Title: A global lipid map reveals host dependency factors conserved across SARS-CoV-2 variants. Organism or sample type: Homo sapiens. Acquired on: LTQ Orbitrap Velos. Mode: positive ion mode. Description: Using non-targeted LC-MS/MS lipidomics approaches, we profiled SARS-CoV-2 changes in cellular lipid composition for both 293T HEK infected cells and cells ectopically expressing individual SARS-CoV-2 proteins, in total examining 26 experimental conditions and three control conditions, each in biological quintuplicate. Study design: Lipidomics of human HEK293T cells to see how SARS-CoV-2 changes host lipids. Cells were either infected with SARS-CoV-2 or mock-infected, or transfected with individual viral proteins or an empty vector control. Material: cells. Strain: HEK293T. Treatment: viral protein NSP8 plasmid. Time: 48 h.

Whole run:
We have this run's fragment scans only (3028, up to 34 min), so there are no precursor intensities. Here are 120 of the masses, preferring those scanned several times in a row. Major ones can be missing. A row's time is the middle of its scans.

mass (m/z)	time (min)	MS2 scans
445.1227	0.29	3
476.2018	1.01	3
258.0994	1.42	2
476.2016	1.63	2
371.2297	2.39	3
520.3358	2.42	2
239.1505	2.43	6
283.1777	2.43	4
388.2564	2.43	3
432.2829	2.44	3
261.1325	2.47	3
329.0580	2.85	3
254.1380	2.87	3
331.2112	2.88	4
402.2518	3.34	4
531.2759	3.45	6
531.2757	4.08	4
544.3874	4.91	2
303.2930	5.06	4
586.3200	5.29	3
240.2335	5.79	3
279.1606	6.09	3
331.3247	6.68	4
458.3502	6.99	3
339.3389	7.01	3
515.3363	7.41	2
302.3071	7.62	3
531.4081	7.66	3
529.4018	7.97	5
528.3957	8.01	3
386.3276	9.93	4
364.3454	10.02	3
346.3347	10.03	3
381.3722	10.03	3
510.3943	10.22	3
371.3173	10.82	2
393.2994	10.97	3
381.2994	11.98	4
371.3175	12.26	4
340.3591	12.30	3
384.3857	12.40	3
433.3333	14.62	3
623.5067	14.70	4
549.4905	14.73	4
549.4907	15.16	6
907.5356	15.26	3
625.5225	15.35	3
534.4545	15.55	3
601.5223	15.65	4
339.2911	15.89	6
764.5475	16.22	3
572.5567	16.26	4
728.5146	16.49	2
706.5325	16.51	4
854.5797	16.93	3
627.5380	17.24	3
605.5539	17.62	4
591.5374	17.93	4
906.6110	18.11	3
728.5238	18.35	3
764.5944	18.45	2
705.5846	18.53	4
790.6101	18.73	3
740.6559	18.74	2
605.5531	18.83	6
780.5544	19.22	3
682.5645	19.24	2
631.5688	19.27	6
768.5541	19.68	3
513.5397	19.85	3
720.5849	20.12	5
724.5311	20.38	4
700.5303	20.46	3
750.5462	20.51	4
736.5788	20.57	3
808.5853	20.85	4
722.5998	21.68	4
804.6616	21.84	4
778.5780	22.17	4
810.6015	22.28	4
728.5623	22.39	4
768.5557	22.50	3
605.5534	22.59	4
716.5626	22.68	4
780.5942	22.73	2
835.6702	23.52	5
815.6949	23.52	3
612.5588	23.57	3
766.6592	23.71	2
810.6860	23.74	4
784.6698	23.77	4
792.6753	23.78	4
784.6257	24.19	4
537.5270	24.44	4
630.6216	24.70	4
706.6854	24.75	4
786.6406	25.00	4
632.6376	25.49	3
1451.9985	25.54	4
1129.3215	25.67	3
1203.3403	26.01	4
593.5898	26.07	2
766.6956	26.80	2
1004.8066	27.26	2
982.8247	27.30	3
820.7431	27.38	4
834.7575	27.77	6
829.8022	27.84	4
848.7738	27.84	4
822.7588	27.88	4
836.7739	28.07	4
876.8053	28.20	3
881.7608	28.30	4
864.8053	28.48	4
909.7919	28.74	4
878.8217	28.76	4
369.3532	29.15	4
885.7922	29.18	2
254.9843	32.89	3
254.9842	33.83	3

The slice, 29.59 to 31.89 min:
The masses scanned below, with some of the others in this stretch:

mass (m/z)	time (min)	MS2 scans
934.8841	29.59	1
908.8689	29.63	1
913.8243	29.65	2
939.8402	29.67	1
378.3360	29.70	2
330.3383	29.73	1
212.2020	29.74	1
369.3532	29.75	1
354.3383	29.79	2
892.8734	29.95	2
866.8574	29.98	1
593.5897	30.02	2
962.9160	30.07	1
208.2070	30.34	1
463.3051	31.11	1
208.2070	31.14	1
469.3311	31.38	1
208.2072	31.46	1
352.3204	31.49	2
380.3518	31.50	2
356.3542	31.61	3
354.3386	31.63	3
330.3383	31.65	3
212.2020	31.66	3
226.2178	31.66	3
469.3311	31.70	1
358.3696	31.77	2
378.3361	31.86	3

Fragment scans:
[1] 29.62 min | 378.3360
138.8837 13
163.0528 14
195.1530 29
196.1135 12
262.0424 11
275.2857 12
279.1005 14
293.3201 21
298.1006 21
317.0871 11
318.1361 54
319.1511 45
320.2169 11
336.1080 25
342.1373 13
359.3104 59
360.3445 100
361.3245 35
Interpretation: Ion formula C22H45NNaO2+; adduct and structure open. This ion alone may not settle the call. Much of the strong signal is not assigned to this ion.

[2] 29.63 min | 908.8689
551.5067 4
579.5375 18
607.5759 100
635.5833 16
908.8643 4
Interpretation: Ion formula C57H114NO6+; adduct and structure open. A better scan would help confirm this.

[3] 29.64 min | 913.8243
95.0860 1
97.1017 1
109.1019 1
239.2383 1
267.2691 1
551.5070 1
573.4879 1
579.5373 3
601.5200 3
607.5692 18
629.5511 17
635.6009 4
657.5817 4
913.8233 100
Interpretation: C57H110NaO6+; most likely C57H110O6 as [M+Na]+. No structure assigned.
Annotated peaks:
95.0860 C7H11+
97.1017 C7H13+
109.1019 C8H13+
239.2383 C16H31O+
267.2691 C18H35O+
551.5070 C35H67O4+
573.4879 C35H66NaO4+
601.5200 C37H70NaO4+
629.5511 C39H74NaO4+
635.6009 C41H79O4+
657.5817 C41H78NaO4+
913.8233 precursor

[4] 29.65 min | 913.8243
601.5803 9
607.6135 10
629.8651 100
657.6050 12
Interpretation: Ion formula C57H110NaO6+; adduct and structure open. A better scan would help confirm this. Much of the strong signal is not assigned to this ion.

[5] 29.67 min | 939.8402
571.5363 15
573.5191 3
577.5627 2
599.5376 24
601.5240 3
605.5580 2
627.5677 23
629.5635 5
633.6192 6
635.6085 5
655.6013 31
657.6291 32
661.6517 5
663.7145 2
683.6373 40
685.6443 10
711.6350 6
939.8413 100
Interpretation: Ion formula probably C59H112NaO6+. A better scan would help confirm this.

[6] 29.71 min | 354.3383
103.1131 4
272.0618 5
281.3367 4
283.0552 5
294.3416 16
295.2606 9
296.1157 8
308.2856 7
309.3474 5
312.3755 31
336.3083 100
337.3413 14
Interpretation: Ion formula probably C22H44NO2+. A better scan would help confirm this. Much of the strong signal is not assigned to this ion.

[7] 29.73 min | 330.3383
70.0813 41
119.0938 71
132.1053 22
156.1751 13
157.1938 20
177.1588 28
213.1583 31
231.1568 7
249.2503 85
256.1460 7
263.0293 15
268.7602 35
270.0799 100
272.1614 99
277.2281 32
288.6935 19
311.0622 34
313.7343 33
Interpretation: Ion formula probably C20H44NO2+. Much of the strong signal is not assigned to this ion.

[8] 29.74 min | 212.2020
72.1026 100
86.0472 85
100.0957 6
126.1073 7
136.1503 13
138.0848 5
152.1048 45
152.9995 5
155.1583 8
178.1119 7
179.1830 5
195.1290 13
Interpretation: Ion formula probably C13H26NO+. Much of the strong signal is not assigned to this ion.

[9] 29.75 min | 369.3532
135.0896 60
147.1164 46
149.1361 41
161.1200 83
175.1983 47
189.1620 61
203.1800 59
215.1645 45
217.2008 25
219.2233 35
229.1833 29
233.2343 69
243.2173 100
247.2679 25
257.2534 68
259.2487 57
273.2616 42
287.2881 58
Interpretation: Ion formula C27H45+; adduct and structure open. A better scan would help confirm this. Much of the strong signal is not assigned to this ion.

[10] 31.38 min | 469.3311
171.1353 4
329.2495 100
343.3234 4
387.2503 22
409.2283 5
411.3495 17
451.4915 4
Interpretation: Ion formula probably C28H46NaO4+. A better scan would help confirm this.
Annotated peaks:
329.2495 C22H33O2+
343.3234 C21H43O3+

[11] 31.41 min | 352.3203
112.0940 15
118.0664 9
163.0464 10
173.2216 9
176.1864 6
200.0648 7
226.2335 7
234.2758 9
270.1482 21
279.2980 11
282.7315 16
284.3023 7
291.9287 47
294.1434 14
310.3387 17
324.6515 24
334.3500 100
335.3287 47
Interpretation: Ion formula C20H43NNaO2+; adduct and structure open. This ion alone may not settle the call. Much of the strong signal is not assigned to this ion.

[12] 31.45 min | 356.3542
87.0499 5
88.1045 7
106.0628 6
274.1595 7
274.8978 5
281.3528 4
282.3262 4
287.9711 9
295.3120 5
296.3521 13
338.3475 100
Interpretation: Ion formula probably C22H46NO2+.

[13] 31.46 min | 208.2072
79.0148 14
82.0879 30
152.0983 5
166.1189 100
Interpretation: Ion formula probably C14H26N+. Much of the strong signal is not assigned to this ion.

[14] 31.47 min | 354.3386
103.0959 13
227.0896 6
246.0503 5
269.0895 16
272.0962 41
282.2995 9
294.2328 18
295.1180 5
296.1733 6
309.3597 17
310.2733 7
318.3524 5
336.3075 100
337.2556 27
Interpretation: Ion formula probably C22H44NO2+. Much of the strong signal is not assigned to this ion.

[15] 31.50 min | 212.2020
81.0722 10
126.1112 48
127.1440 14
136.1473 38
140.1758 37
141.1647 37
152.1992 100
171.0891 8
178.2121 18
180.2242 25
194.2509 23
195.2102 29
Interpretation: Ion formula probably C13H26NO+. Much of the strong signal is not assigned to this ion.

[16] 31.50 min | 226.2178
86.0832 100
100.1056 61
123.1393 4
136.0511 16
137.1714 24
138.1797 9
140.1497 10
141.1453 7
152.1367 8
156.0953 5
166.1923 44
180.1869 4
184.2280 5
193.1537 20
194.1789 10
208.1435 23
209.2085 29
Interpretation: Ion formula probably C14H28NO+. A better scan would help confirm this. Much of the strong signal is not assigned to this ion.

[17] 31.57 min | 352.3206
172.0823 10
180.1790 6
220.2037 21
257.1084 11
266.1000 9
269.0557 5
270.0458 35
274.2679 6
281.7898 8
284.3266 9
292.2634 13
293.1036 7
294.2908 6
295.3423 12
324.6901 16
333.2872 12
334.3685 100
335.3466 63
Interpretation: Ion formula probably C20H43NNaO2+. This ion alone may not settle the call. Much of the strong signal is not assigned to this ion.

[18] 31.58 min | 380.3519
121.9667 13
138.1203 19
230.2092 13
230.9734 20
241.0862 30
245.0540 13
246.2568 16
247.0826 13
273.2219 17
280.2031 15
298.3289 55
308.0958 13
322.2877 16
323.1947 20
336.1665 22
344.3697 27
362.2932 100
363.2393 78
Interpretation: Ion formula probably C22H47NNaO2+. This ion alone may not settle the call. Much of the strong signal is not assigned to this ion.

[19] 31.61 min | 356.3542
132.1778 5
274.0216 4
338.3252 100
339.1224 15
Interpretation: Ion formula C22H46NO2+; adduct and structure open. A better scan would help confirm this. Much of the strong signal is not assigned to this ion.

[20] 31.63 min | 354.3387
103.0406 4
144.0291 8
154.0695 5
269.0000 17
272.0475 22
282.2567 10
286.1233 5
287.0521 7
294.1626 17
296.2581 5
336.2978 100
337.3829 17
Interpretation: Ion formula probably C22H44NO2+. Much of the strong signal is not assigned to this ion.

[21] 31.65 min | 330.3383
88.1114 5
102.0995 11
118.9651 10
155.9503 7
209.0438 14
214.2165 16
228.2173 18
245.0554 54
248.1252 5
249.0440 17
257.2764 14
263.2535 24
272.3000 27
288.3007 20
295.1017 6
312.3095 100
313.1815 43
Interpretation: Ion formula probably C20H44NO2+. Much of the strong signal is not assigned to this ion.

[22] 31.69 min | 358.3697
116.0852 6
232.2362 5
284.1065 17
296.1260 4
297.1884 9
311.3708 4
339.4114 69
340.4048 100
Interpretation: Ion formula probably C22H48NO2+.

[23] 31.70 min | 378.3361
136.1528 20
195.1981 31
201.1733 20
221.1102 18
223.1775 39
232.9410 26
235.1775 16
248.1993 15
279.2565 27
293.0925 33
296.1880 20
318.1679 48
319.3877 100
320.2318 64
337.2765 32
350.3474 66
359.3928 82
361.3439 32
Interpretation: Ion formula probably C22H45NNaO2+. This ion alone may not settle the call. Much of the strong signal is not assigned to this ion.

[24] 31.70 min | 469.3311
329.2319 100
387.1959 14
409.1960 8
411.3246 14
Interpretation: Ion formula probably C28H46NaO4+. A better scan would help confirm this. Much of the strong signal is not assigned to this ion.

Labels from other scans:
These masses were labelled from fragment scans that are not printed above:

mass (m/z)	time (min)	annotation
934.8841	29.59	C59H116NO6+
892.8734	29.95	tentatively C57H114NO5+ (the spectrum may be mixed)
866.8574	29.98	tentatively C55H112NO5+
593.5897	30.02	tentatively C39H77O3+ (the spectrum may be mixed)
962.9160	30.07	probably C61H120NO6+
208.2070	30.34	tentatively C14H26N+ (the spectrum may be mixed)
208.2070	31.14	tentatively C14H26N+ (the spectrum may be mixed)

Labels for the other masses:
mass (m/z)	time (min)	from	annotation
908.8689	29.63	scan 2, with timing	probably [M+NH4]+ of the molecule that gives 913.8243 (C57H110O6)
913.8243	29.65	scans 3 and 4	probably C57H110O6 [M+Na]+
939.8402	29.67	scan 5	tentatively C59H112NaO6+
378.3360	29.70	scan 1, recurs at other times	probably C22H45NNaO2+ (the spectrum may be mixed) (perhaps background, or a peak's tail)
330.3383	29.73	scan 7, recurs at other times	tentatively C20H44NO2+ (the spectrum may be mixed) (perhaps background, or a peak's tail)
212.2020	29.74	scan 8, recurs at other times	tentatively C13H26NO+ (the spectrum may be mixed) (perhaps background, or a peak's tail)
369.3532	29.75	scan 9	probably C27H45+ (the spectrum may be mixed)
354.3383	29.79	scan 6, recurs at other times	tentatively C22H44NO2+ (the spectrum may be mixed) (perhaps background, or a peak's tail)
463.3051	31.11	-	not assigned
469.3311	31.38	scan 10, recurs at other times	tentatively C28H46NaO4+ (perhaps background, or a peak's tail)
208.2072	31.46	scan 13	tentatively C14H26N+ (the spectrum may be mixed)
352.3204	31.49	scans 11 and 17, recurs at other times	probably C20H43NNaO2+ (the spectrum may be mixed) (perhaps background, or a peak's tail)
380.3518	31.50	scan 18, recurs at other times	tentatively C22H47NNaO2+ (the spectrum may be mixed) (perhaps background, or a peak's tail)
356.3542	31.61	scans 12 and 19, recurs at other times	tentatively C22H46NO2+ (perhaps background, or a peak's tail)
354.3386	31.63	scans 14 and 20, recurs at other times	tentatively C22H44NO2+ (the spectrum may be mixed) (perhaps background, or a peak's tail)
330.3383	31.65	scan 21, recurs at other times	tentatively C20H44NO2+ (the spectrum may be mixed) (perhaps background, or a peak's tail)
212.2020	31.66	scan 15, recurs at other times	tentatively C13H26NO+ (the spectrum may be mixed) (perhaps background, or a peak's tail)
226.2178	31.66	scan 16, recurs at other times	tentatively C14H28NO+ (the spectrum may be mixed) (perhaps background, or a peak's tail)
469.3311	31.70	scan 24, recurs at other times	tentatively C28H46NaO4+ (the spectrum may be mixed) (perhaps background, or a peak's tail)
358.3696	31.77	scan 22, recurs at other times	tentatively C22H48NO2+ (perhaps background, or a peak's tail)
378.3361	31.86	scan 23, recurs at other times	tentatively C22H45NNaO2+ (the spectrum may be mixed) (perhaps background, or a peak's tail)

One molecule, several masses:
- At 29.65 min, 2 masses probably come from one molecule, C57H110O6: 913.8243 [M+Na]+ and 908.8689 [M+NH4]+.